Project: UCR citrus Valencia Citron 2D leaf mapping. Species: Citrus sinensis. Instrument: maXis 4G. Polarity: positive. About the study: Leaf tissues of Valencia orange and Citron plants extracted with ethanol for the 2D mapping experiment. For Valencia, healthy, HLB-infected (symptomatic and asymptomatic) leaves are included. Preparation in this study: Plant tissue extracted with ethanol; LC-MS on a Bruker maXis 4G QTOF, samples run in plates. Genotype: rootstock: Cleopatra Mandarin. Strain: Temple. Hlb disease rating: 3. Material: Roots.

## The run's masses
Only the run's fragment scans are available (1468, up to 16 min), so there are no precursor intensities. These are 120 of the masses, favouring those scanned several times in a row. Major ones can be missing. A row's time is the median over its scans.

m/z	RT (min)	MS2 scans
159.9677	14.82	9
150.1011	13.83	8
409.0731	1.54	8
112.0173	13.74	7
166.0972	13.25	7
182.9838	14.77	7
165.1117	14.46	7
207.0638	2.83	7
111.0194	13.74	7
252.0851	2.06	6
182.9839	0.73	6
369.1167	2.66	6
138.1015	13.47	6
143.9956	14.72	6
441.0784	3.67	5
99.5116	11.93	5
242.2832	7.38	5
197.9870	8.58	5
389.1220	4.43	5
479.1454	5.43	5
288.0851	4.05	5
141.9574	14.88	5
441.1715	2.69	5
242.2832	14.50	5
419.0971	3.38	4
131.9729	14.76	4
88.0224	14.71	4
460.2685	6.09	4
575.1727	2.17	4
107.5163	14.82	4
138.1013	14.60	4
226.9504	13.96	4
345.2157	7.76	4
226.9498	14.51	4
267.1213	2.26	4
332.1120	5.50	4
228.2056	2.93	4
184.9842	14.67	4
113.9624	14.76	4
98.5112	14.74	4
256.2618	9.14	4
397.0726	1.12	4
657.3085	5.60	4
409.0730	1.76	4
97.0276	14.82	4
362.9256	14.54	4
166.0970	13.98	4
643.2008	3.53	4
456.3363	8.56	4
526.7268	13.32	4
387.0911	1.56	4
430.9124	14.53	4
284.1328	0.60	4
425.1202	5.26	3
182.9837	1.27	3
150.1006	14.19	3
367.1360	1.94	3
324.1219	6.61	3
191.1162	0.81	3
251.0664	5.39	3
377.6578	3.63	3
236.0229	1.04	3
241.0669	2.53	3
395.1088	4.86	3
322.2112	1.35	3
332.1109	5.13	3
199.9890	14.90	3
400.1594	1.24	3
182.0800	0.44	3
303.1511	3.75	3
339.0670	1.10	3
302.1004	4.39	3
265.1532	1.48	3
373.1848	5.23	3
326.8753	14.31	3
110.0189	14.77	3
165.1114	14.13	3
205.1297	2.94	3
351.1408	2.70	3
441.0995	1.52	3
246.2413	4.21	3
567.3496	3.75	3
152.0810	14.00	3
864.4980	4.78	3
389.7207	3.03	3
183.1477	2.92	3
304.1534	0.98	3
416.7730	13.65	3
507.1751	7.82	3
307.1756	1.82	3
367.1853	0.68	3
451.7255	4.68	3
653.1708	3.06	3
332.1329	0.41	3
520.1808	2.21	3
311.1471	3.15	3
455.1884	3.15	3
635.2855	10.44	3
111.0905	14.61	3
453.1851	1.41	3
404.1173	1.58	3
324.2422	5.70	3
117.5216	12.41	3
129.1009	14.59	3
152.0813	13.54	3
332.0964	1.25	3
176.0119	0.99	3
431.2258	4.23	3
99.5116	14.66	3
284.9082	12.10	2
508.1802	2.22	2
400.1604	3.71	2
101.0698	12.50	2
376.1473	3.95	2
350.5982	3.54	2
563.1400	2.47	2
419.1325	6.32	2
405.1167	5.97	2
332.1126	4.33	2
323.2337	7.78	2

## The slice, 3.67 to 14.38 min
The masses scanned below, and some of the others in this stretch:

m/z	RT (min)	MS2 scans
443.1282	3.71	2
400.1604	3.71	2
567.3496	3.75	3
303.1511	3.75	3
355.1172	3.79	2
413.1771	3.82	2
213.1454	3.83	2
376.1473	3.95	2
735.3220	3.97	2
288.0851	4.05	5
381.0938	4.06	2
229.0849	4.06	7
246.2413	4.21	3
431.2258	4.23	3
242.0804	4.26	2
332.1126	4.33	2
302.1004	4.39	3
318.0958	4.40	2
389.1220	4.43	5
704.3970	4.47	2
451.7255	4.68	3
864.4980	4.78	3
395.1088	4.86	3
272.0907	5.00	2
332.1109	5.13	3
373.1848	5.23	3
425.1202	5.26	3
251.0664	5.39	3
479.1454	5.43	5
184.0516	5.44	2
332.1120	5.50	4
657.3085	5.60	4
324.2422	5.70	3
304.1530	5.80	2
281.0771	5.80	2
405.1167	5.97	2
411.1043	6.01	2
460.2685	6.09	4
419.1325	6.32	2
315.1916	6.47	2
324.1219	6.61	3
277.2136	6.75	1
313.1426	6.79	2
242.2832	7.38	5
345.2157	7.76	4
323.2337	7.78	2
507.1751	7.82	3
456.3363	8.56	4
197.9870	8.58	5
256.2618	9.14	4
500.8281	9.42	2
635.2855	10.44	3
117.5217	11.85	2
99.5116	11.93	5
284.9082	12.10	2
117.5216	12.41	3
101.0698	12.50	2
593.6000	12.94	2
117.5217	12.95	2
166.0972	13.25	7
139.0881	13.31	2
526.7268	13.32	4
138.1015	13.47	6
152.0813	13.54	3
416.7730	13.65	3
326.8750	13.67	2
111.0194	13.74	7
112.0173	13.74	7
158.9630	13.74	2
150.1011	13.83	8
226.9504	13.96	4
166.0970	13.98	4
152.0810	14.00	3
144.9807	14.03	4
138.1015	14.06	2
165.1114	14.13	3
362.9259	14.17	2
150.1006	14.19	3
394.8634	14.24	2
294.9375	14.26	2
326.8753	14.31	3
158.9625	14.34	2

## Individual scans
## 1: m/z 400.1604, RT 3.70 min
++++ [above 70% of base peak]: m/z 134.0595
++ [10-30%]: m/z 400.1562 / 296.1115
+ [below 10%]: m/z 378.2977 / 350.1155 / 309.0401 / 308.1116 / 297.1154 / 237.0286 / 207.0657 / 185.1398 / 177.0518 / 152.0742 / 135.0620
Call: Tentative composition C18H26NO9+. (p = 0.58).
Ranked candidates for C18H25NO9 [M+H]+:
  CNc1ccccc1C(=O)OCC1OC(OC(C)(C)C(=O)O)C(O)C(O)C1O (in silico) 0.11
  not listed 0.89
Annotated peaks:
  134.0595 C8H8NO+
  296.1115 C14H18NO6+
  297.1154 C11H21O9+
  400.1562 C18H26NO9+ (precursor)

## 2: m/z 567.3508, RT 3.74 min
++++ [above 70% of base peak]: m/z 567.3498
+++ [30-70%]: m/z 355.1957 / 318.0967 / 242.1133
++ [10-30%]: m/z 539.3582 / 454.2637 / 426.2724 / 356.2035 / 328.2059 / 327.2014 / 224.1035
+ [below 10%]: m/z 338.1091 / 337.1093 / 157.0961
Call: Ion C27H47N6O7+, likely [M+H]+ of C27H46N6O7; structure open. (p = 0.75). Likely class: Carboxylic acids and derivatives.
Ranked candidates for C27H46N6O7 [M+H]+:
  Cyclo(glycylleucylvalylleucylprolylseryl), CC(C)CC1N=C(O)C(C(C)C)N=C(O)C(CC(C)C)N=C(O)CN=C(O)C(CO)N=C(O)C2CCCN2C1=O 0.20
  not listed 0.80
Annotated peaks:
  157.0961 C7H13N2O2+
  337.1093 C14H17N4O6+
  338.1091 C13H16N5O6+
  355.1957 C16H27N4O5+
  356.2035 C18H30NO6+
  426.2724 C25H36N3O3+
  567.3498 C27H47N6O7+ (precursor)

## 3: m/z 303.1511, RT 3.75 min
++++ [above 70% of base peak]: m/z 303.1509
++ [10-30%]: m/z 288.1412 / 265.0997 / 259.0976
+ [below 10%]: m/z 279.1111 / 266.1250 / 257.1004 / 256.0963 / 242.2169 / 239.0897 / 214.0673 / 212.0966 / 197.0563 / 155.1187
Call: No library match. No confident formula.

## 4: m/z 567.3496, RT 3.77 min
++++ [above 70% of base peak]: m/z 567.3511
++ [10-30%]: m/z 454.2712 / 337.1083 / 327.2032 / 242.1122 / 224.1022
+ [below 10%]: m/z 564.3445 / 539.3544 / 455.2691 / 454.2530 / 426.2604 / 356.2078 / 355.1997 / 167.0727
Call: Tentative composition C27H47N6O7+. A better scan would help confirm this. (p = 0.69).
Ranked candidates for C27H46N6O7 [M+H]+:
  Cyclo(glycylleucylvalylleucylprolylseryl), CC(C)CC1N=C(O)C(C(C)C)N=C(O)C(CC(C)C)N=C(O)CN=C(O)C(CO)N=C(O)C2CCCN2C1=O 0.24
  not listed 0.76
Annotated peaks:
  224.1022 C10H14N3O3+
  242.1122 C10H16N3O4+
  327.2032 C20H27N2O2+
  454.2530 C22H36N3O7+
  539.3544 C26H47N6O6+ (loss of CO)
  567.3511 C27H47N6O7+ (precursor)

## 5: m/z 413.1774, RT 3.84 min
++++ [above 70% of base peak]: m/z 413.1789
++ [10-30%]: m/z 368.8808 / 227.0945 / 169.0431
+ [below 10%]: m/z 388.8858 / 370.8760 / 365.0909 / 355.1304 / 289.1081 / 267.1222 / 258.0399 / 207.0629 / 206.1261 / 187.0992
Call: Tentative composition C18H30NaO9+. A better scan would help confirm this.

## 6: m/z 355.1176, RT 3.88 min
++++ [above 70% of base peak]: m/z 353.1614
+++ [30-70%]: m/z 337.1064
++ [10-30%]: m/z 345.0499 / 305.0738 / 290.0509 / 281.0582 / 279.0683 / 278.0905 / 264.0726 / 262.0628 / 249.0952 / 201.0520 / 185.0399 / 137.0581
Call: Tentative composition C20H19O6+. Some main peaks are unassigned, so the spectrum may be mixed.

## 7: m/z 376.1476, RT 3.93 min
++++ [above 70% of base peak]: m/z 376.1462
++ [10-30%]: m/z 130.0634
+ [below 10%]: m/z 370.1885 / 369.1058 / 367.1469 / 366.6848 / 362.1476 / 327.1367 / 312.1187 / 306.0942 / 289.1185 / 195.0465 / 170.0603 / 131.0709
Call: Tentative composition C22H22N3OS+. A better scan would help confirm this. (p = 0.71).
Annotated peaks:
  130.0634 C9H8N+
  306.0942 C19H16NOS+ (loss of C3H6N2)
  376.1462 C22H22N3OS+ (precursor)

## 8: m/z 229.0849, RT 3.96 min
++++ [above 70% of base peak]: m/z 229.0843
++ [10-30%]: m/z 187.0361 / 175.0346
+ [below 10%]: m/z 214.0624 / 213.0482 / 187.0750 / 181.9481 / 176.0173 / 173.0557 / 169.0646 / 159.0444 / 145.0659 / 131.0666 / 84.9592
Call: Tentative composition C14H13O3+.

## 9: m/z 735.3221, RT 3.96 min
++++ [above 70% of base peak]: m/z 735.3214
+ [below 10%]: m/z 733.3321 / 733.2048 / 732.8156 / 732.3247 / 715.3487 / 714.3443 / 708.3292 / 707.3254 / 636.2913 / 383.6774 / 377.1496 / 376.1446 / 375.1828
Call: Tentative composition C37H44N8NaO7+. A better scan would help confirm this.

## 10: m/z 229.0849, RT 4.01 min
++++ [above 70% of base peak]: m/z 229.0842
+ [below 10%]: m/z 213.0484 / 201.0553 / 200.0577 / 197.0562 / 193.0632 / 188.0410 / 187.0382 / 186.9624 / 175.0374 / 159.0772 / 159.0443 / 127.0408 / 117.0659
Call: Tentative composition C14H13O3+.

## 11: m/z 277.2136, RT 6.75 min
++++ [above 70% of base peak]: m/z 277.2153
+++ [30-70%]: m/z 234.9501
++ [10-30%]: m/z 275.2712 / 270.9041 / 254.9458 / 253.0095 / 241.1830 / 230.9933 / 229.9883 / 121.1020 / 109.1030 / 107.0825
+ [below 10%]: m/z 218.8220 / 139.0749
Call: Tentative composition C18H29O2+. A better scan would help confirm this. Some main peaks are unassigned, so the spectrum may be mixed.

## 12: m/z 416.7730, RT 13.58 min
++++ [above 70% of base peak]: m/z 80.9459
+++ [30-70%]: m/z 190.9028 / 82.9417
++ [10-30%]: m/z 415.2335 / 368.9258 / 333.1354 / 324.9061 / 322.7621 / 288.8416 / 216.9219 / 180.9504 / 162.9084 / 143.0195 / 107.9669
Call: Reads as inorganic or metal-containing ion. A better scan would help confirm this. (p = 0.58)

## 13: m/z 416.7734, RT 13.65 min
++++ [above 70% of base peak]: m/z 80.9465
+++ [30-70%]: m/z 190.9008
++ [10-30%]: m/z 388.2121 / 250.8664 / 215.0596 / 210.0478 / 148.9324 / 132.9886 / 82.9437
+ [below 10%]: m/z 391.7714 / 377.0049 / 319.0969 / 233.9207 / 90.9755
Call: Reads as inorganic or metal-containing ion. A better scan would help confirm this. (p = 0.55)

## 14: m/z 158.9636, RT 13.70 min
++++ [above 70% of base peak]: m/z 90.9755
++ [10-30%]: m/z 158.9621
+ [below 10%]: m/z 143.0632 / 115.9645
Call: Reads as salt cluster ion. A better scan would help confirm this. (p = 0.95)

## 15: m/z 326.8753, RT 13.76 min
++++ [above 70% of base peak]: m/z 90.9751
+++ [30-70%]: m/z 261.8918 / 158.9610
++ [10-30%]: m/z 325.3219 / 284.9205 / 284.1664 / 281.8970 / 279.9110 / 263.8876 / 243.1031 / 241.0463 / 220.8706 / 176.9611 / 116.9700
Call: Reads as inorganic or metal-containing ion. A better scan would help confirm this. (p = 0.78)

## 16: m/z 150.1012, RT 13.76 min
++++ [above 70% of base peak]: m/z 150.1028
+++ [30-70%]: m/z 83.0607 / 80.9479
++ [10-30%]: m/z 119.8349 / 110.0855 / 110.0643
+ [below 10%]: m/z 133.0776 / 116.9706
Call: Tentative composition C8H12N3+. A better scan would help confirm this.

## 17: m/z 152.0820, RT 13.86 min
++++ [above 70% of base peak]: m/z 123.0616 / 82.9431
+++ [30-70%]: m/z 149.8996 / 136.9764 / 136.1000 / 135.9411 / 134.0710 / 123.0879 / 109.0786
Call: Tentative composition C7H10N3O+. A better scan would help confirm this.

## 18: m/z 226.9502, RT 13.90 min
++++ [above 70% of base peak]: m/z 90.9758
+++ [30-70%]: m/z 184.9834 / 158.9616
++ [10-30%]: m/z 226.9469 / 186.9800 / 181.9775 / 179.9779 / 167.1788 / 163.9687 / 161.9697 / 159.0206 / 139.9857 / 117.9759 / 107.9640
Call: Reads as salt cluster ion. A better scan would help confirm this. (p = 0.78)

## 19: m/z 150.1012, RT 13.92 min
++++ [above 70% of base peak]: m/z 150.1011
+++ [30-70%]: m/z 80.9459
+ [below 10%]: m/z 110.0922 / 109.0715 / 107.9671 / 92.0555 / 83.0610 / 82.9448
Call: Tentative composition C8H12N3+. A better scan would help confirm this.

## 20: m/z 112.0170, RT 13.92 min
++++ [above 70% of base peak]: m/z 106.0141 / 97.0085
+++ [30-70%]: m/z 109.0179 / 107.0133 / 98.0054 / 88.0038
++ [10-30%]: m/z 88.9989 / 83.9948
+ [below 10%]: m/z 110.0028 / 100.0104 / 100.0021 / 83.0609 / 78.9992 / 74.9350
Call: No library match. No confident formula.

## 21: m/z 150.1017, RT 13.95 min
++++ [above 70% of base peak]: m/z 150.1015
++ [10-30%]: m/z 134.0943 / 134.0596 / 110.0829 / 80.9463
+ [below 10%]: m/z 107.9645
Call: Tentative composition C8H12N3+. A better scan would help confirm this.

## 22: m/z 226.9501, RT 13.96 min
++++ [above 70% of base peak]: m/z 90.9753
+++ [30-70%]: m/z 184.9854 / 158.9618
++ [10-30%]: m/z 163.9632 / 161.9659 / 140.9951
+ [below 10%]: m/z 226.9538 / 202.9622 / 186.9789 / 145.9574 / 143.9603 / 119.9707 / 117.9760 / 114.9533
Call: Reads as salt cluster ion. (p = 0.80)

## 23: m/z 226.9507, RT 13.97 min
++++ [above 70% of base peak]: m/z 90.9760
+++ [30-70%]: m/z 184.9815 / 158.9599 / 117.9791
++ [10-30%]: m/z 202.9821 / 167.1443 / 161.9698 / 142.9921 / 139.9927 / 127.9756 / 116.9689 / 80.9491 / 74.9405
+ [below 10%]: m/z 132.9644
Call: Reads as salt cluster ion. (p = 0.80)

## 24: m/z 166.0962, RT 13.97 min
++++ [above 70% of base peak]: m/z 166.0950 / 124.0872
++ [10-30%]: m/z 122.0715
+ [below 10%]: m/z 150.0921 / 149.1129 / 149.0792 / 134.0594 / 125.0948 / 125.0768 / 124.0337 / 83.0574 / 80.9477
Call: Tentative composition C8H12N3O+. A better scan would help confirm this.

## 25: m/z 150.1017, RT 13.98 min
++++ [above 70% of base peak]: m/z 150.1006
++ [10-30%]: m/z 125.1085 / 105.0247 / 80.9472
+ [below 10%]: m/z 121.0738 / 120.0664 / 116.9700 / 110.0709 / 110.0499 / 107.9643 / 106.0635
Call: Tentative composition C8H12N3+. A better scan would help confirm this.

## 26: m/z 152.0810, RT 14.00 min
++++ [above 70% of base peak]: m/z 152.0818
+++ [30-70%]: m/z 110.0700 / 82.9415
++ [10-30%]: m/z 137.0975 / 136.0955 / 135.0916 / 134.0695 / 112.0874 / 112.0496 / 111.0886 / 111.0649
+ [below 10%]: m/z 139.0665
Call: Tentative composition C7H10N3O+.

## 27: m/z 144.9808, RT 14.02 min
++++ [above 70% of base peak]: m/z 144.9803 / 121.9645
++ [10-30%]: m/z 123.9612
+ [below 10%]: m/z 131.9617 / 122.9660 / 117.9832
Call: Reads as inorganic or metal-containing ion. (p = 0.80)

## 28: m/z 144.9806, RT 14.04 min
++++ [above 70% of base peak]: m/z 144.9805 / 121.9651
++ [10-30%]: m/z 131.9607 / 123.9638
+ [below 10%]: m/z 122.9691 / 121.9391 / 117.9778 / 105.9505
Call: Reads as inorganic or metal-containing ion. (p = 0.80)

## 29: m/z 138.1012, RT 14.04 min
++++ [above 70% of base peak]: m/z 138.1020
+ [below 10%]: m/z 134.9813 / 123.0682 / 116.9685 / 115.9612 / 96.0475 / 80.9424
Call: Tentative composition C7H12N3+. A better scan would help confirm this.

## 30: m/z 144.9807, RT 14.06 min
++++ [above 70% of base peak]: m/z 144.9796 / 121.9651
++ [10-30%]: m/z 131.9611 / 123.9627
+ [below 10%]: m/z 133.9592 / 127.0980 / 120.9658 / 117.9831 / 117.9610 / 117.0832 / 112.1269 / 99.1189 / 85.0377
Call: Reads as inorganic or metal-containing ion. (p = 0.80)

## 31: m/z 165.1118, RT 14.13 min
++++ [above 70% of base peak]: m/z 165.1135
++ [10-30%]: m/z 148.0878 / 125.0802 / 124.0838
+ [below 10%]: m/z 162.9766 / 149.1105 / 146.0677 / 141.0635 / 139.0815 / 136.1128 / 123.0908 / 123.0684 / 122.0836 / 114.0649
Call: Tentative composition C8H13N4+. A better scan would help confirm this.

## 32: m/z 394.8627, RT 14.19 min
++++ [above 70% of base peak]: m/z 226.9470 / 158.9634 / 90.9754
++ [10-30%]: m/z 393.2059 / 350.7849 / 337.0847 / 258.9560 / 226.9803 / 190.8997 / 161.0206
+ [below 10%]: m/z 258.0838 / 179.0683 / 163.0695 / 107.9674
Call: Reads as inorganic or metal-containing ion. (p = 0.80)

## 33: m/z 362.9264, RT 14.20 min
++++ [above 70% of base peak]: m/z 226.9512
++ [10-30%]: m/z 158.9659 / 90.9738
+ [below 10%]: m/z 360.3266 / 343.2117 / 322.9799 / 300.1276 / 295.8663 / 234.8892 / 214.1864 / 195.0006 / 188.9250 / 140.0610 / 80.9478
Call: Reads as salt cluster ion. A better scan would help confirm this. (p = 0.77)

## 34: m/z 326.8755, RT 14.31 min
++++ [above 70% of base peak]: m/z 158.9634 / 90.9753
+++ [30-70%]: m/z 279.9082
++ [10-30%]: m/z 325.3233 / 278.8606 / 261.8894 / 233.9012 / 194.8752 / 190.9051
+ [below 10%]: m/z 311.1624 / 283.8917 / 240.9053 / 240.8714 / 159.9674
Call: Reads as inorganic or metal-containing ion. A better scan would help confirm this. (p = 0.71)

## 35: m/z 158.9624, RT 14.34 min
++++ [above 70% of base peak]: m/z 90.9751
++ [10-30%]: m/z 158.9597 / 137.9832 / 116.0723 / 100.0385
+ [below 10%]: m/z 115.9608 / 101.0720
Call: Reads as salt cluster ion. A better scan would help confirm this. (p = 0.94)

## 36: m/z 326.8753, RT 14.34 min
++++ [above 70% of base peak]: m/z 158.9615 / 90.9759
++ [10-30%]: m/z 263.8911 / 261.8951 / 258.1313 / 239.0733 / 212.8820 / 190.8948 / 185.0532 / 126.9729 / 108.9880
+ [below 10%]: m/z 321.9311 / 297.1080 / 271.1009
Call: Reads as inorganic or metal-containing ion. A better scan would help confirm this. (p = 0.71)

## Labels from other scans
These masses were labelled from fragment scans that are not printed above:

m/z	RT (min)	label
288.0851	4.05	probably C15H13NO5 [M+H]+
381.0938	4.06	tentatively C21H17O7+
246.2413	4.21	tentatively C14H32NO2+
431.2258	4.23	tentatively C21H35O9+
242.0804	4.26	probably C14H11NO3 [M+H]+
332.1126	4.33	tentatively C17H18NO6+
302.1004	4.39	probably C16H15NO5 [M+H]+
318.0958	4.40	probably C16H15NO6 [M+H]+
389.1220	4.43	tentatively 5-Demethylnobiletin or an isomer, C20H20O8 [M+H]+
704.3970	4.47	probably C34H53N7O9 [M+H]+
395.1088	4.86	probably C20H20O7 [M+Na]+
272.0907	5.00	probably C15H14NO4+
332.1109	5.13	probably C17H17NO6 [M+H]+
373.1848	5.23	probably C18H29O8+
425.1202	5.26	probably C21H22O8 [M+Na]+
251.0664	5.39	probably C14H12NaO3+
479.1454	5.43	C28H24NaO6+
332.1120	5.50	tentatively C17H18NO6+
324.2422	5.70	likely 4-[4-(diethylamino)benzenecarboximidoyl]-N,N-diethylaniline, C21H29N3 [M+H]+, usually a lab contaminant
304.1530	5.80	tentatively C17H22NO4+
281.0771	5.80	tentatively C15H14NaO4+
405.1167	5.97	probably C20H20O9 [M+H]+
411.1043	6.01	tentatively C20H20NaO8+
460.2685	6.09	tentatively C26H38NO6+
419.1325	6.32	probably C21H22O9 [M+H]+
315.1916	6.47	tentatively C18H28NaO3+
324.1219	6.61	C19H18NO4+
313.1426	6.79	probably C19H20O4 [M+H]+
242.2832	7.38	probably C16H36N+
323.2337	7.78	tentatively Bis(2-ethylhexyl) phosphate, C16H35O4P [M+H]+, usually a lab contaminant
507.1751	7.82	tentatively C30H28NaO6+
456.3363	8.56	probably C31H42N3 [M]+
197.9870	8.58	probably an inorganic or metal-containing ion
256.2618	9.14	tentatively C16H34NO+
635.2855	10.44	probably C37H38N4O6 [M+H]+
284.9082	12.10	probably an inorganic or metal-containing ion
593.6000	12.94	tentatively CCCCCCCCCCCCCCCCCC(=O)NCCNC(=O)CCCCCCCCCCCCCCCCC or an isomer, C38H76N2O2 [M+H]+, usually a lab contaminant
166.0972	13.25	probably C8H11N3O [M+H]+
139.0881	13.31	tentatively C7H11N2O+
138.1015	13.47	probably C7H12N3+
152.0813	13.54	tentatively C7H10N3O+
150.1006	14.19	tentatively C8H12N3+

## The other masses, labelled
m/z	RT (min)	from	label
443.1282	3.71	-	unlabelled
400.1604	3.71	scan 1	tentatively C18H26NO9+
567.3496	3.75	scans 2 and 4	probably C27H46N6O7 [M+H]+
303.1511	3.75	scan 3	unlabelled
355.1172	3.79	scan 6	tentatively C20H19O6+ (the spectrum may be mixed)
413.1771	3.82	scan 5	tentatively C18H30NaO9+
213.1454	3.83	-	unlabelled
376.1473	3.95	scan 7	tentatively C22H22N3OS+
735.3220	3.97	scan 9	tentatively C37H44N8NaO7+
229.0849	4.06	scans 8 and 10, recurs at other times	tentatively C14H13O3+ (perhaps background, or a peak's tail)
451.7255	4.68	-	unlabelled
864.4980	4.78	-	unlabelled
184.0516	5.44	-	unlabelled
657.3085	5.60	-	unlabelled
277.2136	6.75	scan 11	tentatively C18H29O2+ (the spectrum may be mixed)
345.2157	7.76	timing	probably [M+Na]+ of the molecule that gives 323.2337 (tentatively Bis(2-ethylhexyl) phosphate), usually a lab contaminant
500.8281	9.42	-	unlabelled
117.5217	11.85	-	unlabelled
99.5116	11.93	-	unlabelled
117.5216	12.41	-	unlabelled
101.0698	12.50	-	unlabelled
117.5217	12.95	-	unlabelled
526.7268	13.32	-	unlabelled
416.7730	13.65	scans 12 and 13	probably an inorganic or metal-containing ion
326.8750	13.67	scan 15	probably an inorganic or metal-containing ion
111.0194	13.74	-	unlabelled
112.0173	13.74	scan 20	unlabelled
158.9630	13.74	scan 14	probably a salt cluster ion
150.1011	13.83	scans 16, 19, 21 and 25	tentatively C8H12N3+
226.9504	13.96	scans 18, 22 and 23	probably a salt cluster ion
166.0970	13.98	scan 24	tentatively C8H12N3O+
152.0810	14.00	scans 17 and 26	tentatively C7H10N3O+
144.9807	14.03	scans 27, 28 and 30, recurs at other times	probably an inorganic or metal-containing ion (perhaps background, or a peak's tail)
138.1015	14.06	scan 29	tentatively C7H12N3+
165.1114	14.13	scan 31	tentatively C8H13N4+
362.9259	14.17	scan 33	probably a salt cluster ion
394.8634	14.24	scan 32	probably an inorganic or metal-containing ion
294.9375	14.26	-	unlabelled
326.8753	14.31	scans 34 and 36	probably an inorganic or metal-containing ion
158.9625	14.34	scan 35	probably a salt cluster ion

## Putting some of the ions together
- At 7.78 min, 2 masses probably come from one molecule, tentatively Bis(2-ethylhexyl) phosphate (C16H35O4P), usually a lab contaminant: 323.2337 [M+H]+ and 345.2157 [M+Na]+.